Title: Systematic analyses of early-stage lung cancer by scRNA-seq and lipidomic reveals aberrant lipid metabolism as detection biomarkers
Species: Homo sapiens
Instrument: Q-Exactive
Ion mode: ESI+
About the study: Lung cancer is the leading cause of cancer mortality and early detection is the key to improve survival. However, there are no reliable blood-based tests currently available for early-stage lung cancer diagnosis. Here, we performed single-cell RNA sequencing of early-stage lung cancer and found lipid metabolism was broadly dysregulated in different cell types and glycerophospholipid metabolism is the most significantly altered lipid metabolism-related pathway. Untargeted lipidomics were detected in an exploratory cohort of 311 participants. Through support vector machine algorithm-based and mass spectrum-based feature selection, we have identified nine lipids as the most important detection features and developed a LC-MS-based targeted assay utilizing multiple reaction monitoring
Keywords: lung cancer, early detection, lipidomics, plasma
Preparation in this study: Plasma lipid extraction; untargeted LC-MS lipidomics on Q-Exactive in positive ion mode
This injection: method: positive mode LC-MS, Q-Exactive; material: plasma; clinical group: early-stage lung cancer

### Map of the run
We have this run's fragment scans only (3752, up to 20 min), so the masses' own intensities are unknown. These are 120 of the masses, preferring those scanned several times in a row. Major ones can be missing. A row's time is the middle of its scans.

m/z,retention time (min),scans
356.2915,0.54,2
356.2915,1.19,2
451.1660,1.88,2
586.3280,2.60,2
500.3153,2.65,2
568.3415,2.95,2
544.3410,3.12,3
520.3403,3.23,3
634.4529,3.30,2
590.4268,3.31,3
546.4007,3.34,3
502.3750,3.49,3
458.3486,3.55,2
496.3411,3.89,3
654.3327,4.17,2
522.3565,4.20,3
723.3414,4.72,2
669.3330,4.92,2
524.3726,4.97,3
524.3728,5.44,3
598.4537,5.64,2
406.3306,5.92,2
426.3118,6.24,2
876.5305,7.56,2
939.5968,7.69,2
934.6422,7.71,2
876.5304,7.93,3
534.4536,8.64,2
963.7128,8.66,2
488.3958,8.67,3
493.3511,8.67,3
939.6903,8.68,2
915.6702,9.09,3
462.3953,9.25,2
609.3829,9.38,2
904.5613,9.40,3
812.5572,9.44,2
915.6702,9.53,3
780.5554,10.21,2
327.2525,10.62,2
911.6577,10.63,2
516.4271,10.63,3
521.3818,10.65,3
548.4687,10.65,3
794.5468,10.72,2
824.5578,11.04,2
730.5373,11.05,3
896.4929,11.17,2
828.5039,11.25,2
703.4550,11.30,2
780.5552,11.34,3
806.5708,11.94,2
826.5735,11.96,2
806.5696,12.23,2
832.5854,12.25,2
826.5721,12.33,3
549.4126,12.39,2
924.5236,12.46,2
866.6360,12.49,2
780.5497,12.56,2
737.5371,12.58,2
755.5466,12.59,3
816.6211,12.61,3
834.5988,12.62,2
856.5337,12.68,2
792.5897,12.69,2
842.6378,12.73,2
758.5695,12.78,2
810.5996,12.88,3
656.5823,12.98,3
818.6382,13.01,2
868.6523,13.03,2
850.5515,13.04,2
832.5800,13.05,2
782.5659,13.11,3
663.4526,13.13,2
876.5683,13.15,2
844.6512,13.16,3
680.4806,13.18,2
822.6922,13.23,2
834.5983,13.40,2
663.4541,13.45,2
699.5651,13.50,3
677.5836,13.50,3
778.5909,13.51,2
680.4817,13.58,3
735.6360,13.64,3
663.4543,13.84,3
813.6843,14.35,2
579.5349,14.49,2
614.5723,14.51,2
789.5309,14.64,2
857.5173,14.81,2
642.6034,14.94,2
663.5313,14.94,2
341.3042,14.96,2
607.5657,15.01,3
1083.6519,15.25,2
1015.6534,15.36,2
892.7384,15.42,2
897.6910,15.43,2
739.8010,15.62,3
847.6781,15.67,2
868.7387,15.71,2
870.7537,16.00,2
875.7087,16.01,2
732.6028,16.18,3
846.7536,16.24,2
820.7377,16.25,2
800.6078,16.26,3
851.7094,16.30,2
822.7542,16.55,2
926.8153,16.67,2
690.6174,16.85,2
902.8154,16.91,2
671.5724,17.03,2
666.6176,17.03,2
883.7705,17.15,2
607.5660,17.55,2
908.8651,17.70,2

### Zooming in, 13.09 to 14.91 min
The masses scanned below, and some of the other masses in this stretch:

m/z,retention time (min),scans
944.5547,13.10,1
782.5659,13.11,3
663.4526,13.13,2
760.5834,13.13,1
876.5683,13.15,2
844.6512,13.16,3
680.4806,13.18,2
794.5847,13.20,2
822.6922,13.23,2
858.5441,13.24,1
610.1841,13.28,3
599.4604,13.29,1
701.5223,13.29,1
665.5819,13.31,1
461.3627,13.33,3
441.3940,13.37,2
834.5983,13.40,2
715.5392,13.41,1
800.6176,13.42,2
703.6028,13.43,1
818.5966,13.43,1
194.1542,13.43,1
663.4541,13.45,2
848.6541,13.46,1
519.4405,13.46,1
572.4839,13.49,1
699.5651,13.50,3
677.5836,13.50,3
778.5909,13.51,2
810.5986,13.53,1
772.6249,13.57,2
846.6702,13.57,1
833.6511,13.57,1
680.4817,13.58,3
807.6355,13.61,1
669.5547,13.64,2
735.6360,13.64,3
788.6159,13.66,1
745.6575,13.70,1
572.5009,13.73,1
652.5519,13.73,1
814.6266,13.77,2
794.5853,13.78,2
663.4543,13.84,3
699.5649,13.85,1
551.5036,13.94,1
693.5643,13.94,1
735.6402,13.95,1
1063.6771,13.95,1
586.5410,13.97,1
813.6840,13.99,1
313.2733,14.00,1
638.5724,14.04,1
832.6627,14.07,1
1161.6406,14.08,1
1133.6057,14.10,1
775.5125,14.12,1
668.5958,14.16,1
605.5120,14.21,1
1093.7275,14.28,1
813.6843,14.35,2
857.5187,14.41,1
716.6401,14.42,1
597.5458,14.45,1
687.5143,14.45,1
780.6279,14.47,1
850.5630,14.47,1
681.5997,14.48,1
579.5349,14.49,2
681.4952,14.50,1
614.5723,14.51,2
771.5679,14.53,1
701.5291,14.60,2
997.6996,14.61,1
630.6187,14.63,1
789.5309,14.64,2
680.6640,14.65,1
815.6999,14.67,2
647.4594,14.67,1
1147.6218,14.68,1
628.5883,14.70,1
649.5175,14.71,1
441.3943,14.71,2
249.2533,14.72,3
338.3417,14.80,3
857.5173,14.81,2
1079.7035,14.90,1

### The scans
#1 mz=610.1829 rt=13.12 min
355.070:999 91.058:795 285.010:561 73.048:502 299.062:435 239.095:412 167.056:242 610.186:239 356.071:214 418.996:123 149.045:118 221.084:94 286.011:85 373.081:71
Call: Reads as siloxane background ion.

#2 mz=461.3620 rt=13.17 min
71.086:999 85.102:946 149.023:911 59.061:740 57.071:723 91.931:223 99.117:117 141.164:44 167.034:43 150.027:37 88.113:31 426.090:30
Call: [M+H]+ of C29H48O4; a weak lead is CC(C)CCCCCCCCOC(=O)c1ccccc1C(=O)OCCCCCCCC(C)C or something close to it. Class: Benzene and substituted derivatives.
Chance of each structure for C29H48O4 [M+H]+: CC(C)CCCCCCCCOC(=O)c1ccccc1C(=O)OCCCCCCCC(C)C: 10%; 1-O-decyl 2-O-undecyl benzene-1,2-dicarboxylate, CCCCCCCCCCCOC(=O)c1ccccc1C(=O)OCCCCCCCCCC: 8%; CC(C)CCCCCCCCCCOC(=O)c1ccccc1C(=O)OCCCCCC(C)C: 5%; 1-O-decyl 2-O-(9-methyldecyl) benzene-1,2-dicarboxylate, CCCCCCCCCCOC(=O)c1ccccc1C(=O)OCCCCCCCCC(C)C: 4%; 2-O-(8-methylnonyl) 1-O-undecyl benzene-1,2-dicarboxylate, CCCCCCCCCCCOC(=O)c1ccccc1C(=O)OCCCCCCCC(C)C: 3%; none of these: 70%
Peaks: 167.034 C8H7O4+; 149.023 C8H5O3+; 141.164 C10H21+; 99.117 C7H15+; 85.102 C6H13+; 71.086 C5H11+; 57.071 C4H9+

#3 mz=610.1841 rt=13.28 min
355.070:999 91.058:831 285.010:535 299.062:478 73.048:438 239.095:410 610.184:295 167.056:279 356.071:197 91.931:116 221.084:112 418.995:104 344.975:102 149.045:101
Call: Reads as siloxane background ion.

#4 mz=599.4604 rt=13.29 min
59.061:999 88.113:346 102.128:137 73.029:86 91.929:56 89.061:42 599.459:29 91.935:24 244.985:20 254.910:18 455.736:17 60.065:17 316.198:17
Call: By mass alone: 102.128 C6H16N+, 88.113 C5H14N+, 73.029 C3H5O2+, 59.061 C2H7N2+. Candidate ion formulas, none certain: C33H63N2O7+, score 0.13. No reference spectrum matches.

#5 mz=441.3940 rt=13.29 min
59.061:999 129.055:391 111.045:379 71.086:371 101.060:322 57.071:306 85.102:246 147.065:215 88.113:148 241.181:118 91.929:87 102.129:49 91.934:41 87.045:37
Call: Likely formula C27H52O4 ([M+H]+, ion C27H53O4+).
Chance of each structure for C27H52O4 [M+H]+: CCCCCCCCCCCCCOC(=O)CCCCC(=O)OCCCCCCCC (in silico): 14%; none of these: 86%
Peaks: 241.181 C14H25O3+; 147.065 C6H11O4+; 129.055 C6H9O3+; 111.045 C6H7O2+; 101.060 C5H9O2+; 85.102 C6H13+; 71.086 C5H11+; 57.071 C4H9+

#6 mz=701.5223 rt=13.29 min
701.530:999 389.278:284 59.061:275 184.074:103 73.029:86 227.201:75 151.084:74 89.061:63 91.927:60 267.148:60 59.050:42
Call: By mass alone: 89.061 C4H9O2+, 73.029 C3H5O2+, 59.061 C2H7N2+, 59.050 C3H7O+. No confident formula. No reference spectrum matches.

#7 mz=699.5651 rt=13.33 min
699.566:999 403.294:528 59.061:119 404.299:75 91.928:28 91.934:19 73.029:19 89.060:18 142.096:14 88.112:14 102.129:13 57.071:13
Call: [M+Na]+ of C41H76N2O5; a weak lead is CCCCCCCC=CC(CCCCCCC(=O)NC(CCCN)C(=O)O)OC(=O)CCCCCCCC=CCCCCCCCCC or something close to it. Class: Fatty Acyls.
Chance of each structure for C41H76N2O5 [M+Na]+: CCCCCCCC=CC(CCCCCCC(=O)NC(CCCN)C(=O)O)OC(=O)CCCCCCCC=CCCCCCCCCC: 33%; none of these: 67%
Peaks: 699.566 C41H76N2NaO5+ (precursor); 59.061 C2H7N2+

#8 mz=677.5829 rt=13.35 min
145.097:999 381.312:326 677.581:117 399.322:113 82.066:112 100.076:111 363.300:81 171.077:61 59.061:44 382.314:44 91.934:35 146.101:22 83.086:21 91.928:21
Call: Elutes with scan 7, and together they fit one molecule, C41H76N2O5, as [M+Na]+ there and [M+H]+ here. The ion is then C41H77N2O5+.
Peaks: 677.581 C41H77N2O5+ (precursor); 399.322 C22H43N2O4+; 381.312 C22H41N2O3+; 363.300 C22H39N2O2+; 171.077 C7H11N2O3+; 145.097 C6H13N2O2+; 100.076 C5H10NO+; 82.066 C5H8N+; 59.061 C2H7N2+

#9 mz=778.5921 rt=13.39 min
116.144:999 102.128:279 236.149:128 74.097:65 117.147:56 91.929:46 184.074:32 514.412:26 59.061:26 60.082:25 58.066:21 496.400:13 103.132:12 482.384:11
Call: By mass alone: 116.144 C7H18N+, 102.128 C6H16N+, 74.097 C4H12N+. No confident formula. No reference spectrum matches.

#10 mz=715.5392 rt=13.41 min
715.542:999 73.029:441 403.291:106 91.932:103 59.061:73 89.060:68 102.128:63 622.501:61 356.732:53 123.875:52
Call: By mass alone: 102.128 C6H16N+, 89.060 C4H9O2+, 73.029 C3H5O2+, 59.061 C2H7N2+. No confident formula. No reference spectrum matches.

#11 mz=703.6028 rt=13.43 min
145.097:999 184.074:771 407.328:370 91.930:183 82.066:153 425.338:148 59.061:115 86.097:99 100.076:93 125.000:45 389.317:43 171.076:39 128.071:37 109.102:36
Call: By mass alone: 86.097 C5H12N+, 82.066 C5H8N+, 59.061 C2H7N2+. No confident formula. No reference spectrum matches.

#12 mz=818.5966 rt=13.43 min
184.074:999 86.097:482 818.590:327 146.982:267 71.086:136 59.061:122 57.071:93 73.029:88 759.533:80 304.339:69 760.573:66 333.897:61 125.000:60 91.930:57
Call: A weak lead: PC 36:2;O2, C44H84NO10P, [M+H]+.
Peaks: 818.590 C44H85NO10P+ (precursor); 184.074 C5H15NO4P+; 125.000 C2H6O4P+; 86.097 C5H12N+; 73.029 C3H5O2+; 71.086 C5H11+; 57.071 C4H9+

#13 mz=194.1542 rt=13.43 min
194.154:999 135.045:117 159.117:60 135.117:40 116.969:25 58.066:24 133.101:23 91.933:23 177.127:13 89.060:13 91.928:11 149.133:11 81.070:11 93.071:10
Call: Likely formula C12H19NO ([M+H]+, ion C12H20NO+).

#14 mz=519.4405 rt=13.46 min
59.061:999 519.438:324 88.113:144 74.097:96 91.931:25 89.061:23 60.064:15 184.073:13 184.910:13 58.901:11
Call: Ion formula probably C31H60NaO4+. Another ion of the same compound would help confirm this. Some main peaks are unassigned, so the spectrum may be mixed.

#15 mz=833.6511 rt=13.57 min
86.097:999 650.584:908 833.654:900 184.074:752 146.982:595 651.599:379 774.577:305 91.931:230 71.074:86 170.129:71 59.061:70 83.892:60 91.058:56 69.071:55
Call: Likely formula C47H91N2O6P ([M+Na]+, ion C47H91N2NaO6P+).
Peaks: 833.654 C47H91N2NaO6P+ (precursor); 774.577 C44H82NNaO6P+ loss of C3H9N; 86.097 C5H12N+; 69.071 C5H9+; 59.061 C2H7N2+

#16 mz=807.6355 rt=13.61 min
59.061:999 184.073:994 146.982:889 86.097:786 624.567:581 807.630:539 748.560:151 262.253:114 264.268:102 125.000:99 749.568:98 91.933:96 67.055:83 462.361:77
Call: Composition C45H89N2NaO6P+; not identified further. Class: Sphingolipids.
Peaks: 807.630 C45H89N2NaO6P+ (precursor); 748.560 C42H80NNaO6P+ loss of C3H9N; 86.097 C5H12N+; 67.055 C5H7+; 59.061 C2H7N2+

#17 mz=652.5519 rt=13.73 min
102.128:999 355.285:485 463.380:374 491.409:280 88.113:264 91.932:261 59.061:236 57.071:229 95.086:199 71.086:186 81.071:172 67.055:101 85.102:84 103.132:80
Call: Composition C39H74NO6+; not identified further. Class: Glycerolipids.
Peaks: 491.409 C31H55O4+ loss of C8H19NO2; 463.380 C29H51O4+ loss of C10H23NO2; 355.285 C21H39O4+; 95.086 C7H11+; 85.102 C6H13+; 81.071 C6H9+; 71.086 C5H11+; 67.055 C5H7+; 57.071 C4H9+

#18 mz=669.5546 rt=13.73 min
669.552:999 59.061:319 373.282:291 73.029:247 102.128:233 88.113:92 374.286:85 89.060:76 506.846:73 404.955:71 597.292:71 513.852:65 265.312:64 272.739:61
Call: By mass alone: 102.128 C6H16N+, 89.060 C4H9O2+, 88.113 C5H14N+, 73.029 C3H5O2+, 59.061 C2H7N2+. No confident formula. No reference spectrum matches.

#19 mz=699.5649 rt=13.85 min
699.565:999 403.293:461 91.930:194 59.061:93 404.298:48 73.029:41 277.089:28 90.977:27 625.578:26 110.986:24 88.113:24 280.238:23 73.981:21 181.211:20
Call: [M+Na]+ of C41H76N2O5; a weak lead is CCCCCCCC=CC(CCCCCCC(=O)NC(CCCN)C(=O)O)OC(=O)CCCCCCCC=CCCCCCCCCC or something close to it.
Chance of each structure for C41H76N2O5 [M+Na]+: CCCCCCCC=CC(CCCCCCC(=O)NC(CCCN)C(=O)O)OC(=O)CCCCCCCC=CCCCCCCCCC: 33%; none of these: 67%
Peaks: 699.565 C41H76N2NaO5+ (precursor); 403.293 C22H40N2NaO3+; 88.113 C5H14N+; 73.029 C3H5O2+; 59.061 C2H7N2+

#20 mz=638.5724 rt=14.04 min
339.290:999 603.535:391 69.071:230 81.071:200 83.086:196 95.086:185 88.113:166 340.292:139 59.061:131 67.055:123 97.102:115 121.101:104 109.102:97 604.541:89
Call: Composition C39H76NO5+; not identified further.
Peaks: 603.535 C39H71O4+ loss of H2O + NH3; 339.290 C21H39O3+; 121.101 C9H13+; 109.102 C8H13+; 97.102 C7H13+; 95.086 C7H11+; 83.086 C6H11+; 81.071 C6H9+; 69.071 C5H9+; 67.055 C5H7+

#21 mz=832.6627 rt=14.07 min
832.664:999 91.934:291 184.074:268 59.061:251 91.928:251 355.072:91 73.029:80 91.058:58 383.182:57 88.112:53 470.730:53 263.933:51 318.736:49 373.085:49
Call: By mass alone: 88.112 C5H14N+, 73.029 C3H5O2+, 59.061 C2H7N2+. No confident formula. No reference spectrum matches.

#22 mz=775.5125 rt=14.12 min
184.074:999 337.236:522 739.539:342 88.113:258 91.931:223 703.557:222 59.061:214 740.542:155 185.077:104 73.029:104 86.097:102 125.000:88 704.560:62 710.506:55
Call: Losses from the precursor: HCl to 739.539. By mass alone: 88.113 C5H14N+, 86.097 C5H12N+, 73.029 C3H5O2+, 59.061 C2H7N2+. No confident formula. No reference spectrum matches.

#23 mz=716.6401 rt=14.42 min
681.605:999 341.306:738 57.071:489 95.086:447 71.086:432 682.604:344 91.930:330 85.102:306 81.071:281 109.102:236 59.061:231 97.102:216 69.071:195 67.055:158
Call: Composition C42H86NO7+; not identified further.
Peaks: 682.604 C41H80NO6+; 681.605 C42H81O6+ loss of H2O + NH3; 341.306 C21H41O3+; 109.102 C8H13+; 97.102 C7H13+; 95.086 C7H11+; 85.102 C6H13+; 81.071 C6H9+; 71.086 C5H11+; 69.071 C5H9+; 67.055 C5H7+; 57.071 C4H9+

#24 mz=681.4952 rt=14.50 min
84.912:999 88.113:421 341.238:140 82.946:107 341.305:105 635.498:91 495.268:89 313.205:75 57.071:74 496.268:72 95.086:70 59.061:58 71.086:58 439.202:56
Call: By mass alone: 95.086 C7H11+, 88.113 C5H14N+, 71.086 C5H11+, 59.061 C2H7N2+, 57.071 C4H9+. No confident formula. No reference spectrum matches.

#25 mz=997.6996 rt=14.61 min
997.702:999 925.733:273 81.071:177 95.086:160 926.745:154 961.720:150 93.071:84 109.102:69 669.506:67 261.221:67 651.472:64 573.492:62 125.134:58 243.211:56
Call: Losses from the precursor: HCl to 961.720. By mass alone: 125.134 C9H17+, 109.102 C8H13+, 95.086 C7H11+, 93.071 C7H9+, 81.071 C6H9+. No confident formula. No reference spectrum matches.

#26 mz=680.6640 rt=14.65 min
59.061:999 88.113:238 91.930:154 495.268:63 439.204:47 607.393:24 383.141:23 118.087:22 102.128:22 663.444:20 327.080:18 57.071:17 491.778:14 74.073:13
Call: By mass alone: 88.113 C5H14N+, 59.061 C2H7N2+. Candidate ion formulas, none certain: C42H86N3O3+, score 0.30. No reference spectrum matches.

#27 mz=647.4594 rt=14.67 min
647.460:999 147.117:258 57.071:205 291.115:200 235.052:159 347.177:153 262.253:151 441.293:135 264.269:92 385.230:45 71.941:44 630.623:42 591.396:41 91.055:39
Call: Likely formula C42H63O3P ([M+H]+, ion C42H64O3P+). Class: Benzene and substituted derivatives.
Peaks: 647.460 C42H64O3P+ (precursor); 591.396 C38H56O3P+ loss of C4H8; 347.177 C20H28O3P+; 291.115 C16H20O3P+; 235.052 C12H12O3P+; 147.117 C11H15+; 91.055 C7H7+; 57.071 C4H9+

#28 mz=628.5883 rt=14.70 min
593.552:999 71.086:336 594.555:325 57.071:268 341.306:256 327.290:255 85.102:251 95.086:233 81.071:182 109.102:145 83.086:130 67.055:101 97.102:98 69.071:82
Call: Lipid: DG 17:0_18:0 (C38H74O5, [M+NH4]+). The spectrum gives chain length, not branching or attachment site.
Peaks: 593.552 C38H73O4+ loss of H2O + NH3; 341.306 C21H41O3+; 327.290 C20H39O3+; 109.102 C8H13+; 97.102 C7H13+; 95.086 C7H11+; 85.102 C6H13+; 83.086 C6H11+; 81.071 C6H9+; 71.086 C5H11+; 69.071 C5H9+; 67.055 C5H7+; 57.071 C4H9+

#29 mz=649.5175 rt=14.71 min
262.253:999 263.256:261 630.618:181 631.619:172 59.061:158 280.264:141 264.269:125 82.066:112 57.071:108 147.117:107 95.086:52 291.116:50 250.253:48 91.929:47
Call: Comes out with scan 28, and together they fit one molecule, C38H74O5, as [M+NH4]+ there and [M+K]+ here. The ion is then C38H74KO5+.

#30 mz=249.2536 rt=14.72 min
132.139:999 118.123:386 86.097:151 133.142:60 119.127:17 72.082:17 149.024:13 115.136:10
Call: By mass alone: 132.139 C7H18NO+, 118.123 C6H16NO+. No confident formula. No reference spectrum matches.

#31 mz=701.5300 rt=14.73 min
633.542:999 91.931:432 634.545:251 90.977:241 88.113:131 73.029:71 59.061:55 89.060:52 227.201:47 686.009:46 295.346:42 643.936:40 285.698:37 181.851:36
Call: By mass alone: 89.060 C4H9O2+, 88.113 C5H14N+, 73.029 C3H5O2+, 59.061 C2H7N2+. No confident formula. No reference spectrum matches.

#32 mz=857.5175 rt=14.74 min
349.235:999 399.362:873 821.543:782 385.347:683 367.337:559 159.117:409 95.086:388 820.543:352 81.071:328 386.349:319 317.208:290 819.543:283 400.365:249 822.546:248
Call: Losses from the precursor: HCl to 821.543. By mass alone: 95.086 C7H11+, 81.071 C6H9+. No confident formula. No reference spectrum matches.

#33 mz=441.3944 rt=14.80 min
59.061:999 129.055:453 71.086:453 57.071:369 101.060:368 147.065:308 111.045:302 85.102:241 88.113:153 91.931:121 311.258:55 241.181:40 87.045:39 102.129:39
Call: Likely formula C27H52O4 ([M+H]+, ion C27H53O4+). Class: Fatty Acyls.
Chance of each structure for C27H52O4 [M+H]+: CCCCCCCCCCCCCOC(=O)CCCCC(=O)OCCCCCCCC (in silico): 14%; none of these: 86%
Peaks: 311.258 C19H35O3+ loss of C8H18O; 241.181 C14H25O3+; 147.065 C6H11O4+; 129.055 C6H9O3+; 111.045 C6H7O2+; 101.060 C5H9O2+; 85.102 C6H13+; 71.086 C5H11+; 57.071 C4H9+

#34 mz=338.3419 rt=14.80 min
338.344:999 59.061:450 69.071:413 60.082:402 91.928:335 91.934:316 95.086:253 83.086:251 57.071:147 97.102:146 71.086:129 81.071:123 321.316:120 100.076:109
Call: Likely formula C22H43NO ([M+H]+, ion C22H44NO+).
Peaks: 338.344 C22H44NO+ (precursor); 321.316 C22H41O+ loss of NH3; 100.076 C5H10NO+; 97.102 C7H13+; 95.086 C7H11+; 83.086 C6H11+; 81.071 C6H9+; 71.086 C5H11+; 69.071 C5H9+; 60.082 C3H10N+; 57.071 C4H9+

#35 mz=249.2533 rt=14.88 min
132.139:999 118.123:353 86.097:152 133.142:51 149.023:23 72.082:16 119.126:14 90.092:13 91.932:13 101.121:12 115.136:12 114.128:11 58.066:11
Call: By mass alone: 132.139 C7H18NO+, 118.123 C6H16NO+. No confident formula. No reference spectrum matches.

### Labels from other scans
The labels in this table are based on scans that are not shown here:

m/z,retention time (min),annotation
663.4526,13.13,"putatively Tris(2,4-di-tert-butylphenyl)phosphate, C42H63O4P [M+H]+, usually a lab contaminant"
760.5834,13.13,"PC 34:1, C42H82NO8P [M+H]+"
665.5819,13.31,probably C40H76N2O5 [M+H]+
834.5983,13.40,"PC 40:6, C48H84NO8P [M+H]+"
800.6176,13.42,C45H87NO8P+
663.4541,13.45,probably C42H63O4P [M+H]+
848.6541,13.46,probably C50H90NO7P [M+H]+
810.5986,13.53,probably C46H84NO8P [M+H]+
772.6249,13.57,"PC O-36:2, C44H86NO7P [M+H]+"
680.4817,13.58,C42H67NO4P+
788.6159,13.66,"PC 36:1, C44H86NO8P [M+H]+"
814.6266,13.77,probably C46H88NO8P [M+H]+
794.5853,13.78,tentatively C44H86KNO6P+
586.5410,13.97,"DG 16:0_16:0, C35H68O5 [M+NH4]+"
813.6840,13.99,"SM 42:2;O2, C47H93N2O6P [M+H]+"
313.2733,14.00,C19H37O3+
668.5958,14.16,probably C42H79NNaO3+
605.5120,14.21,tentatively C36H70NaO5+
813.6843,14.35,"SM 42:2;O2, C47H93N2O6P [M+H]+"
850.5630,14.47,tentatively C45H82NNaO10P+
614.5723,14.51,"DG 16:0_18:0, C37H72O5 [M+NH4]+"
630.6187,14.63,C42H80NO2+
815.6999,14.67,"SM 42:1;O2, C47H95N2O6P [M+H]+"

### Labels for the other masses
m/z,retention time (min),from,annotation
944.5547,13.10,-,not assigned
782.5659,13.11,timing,probably [M+Na]+ of the molecule that gives 760.5834 (PC 34:1)
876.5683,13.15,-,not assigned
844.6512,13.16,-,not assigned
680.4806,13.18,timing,"probably [M+NH4]+ of the molecule that gives 663.4526 (putatively Tris(2,4-di-tert-butylphenyl)phosphate), usually a lab contaminant"
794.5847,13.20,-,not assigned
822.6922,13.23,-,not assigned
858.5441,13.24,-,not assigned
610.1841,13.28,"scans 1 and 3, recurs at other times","probably a siloxane background ion (perhaps background, or a peak's tail)"
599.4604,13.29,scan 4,not assigned
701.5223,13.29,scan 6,not assigned
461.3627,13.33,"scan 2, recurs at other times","tentatively CC(C)CCCCCCCCOC(=O)c1ccccc1C(=O)OCCCCCCCC(C)C or an isomer, C29H48O4 [M+H]+, usually a lab contaminant (perhaps background, or a peak's tail)"
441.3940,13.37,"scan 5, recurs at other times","probably C27H52O4 [M+H]+ (perhaps background, or a peak's tail)"
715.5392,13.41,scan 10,not assigned
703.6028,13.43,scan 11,not assigned
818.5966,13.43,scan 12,"tentatively PC 36:2;O2, C44H84NO10P [M+H]+"
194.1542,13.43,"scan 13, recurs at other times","probably C12H19NO [M+H]+ (perhaps background, or a peak's tail)"
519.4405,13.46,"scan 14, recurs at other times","tentatively C31H60NaO4+ (the spectrum may be mixed) (perhaps background, or a peak's tail)"
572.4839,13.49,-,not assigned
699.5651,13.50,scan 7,"tentatively CCCCCCCC=CC(CCCCCCC(=O)NC(CCCN)C(=O)O)OC(=O)CCCCCCCC=CCCCCCCCCC or an isomer, C41H76N2O5 [M+Na]+"
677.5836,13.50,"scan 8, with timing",probably [M+H]+ of the molecule that gives 699.5651 (C41H76N2O5)
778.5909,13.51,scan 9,not assigned
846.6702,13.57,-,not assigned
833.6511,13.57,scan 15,probably C47H91N2O6P [M+Na]+
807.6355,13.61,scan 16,C45H89N2NaO6P+
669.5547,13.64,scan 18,not assigned
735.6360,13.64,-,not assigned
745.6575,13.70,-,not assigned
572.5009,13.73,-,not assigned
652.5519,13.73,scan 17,C39H74NO6+
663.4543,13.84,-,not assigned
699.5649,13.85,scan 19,"tentatively CCCCCCCC=CC(CCCCCCC(=O)NC(CCCN)C(=O)O)OC(=O)CCCCCCCC=CCCCCCCCCC or an isomer, C41H76N2O5 [M+Na]+"
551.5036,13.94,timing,probably [M+H-H2O]+ of the molecule that gives 586.5410 (DG 16:0_16:0)
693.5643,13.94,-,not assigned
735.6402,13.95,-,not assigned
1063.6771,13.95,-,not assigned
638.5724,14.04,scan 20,C39H76NO5+
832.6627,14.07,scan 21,not assigned
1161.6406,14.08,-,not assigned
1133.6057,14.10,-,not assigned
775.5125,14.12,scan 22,not assigned
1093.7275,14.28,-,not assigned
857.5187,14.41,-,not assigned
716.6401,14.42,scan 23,C42H86NO7+
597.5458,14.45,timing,probably [M+H]+ of the molecule that gives 614.5723 (DG 16:0_18:0)
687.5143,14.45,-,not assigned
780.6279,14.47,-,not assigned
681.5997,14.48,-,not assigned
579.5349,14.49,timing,probably [M+H-H2O]+ of the molecule that gives 614.5723 (DG 16:0_18:0)
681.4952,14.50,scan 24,not assigned
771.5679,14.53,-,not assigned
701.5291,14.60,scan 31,not assigned
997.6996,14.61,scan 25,not assigned
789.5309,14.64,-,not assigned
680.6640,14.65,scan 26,not assigned
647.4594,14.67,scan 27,probably C42H63O3P [M+H]+
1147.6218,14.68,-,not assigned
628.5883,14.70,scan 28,"DG 17:0_18:0, C38H74O5 [M+NH4]+"
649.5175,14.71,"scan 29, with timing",probably [M+K]+ of the molecule that gives 628.5883 (DG 17:0_18:0)
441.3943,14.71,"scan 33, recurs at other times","probably C27H52O4 [M+H]+ (perhaps background, or a peak's tail)"
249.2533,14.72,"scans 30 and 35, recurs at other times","not assigned (perhaps background, or a peak's tail)"
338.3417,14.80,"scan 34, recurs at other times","probably C22H43NO [M+H]+ (perhaps background, or a peak's tail)"
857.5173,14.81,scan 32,not assigned
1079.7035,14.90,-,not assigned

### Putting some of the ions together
- At 13.13 min, 2 masses probably come from one molecule, putatively Tris(2,4-di-tert-butylphenyl)phosphate (C42H63O4P), usually a lab contaminant: 663.4526 [M+H]+ and 680.4806 [M+NH4]+.
- At 13.13 min, 2 masses probably come from one molecule, PC 34:1 (C42H82NO8P): 760.5834 [M+H]+ and 782.5659 [M+Na]+.
- At 13.50 min, 2 masses probably come from one molecule, tentatively CCCCCCCC=CC(CCCCCCC(=O)NC(CCCN)C(=O)O)OC(=O)CCCCCCCC=CCCCCCCCCC or an isomer (C41H76N2O5): 699.5651 [M+Na]+ and 677.5836 [M+H]+.
- At 13.97 min, 2 masses probably come from one molecule, DG 16:0_16:0 (C35H68O5): 586.5410 [M+NH4]+ and 551.5036 [M+H-H2O]+.
- At 14.51 min, 3 masses probably come from one molecule, DG 16:0_18:0 (C37H72O5): 614.5723 [M+NH4]+, 597.5458 [M+H]+ and 579.5349 [M+H-H2O]+.
- At 14.70 min, 2 masses probably come from one molecule, DG 17:0_18:0 (C38H74O5): 628.5883 [M+NH4]+ and 649.5175 [M+K]+.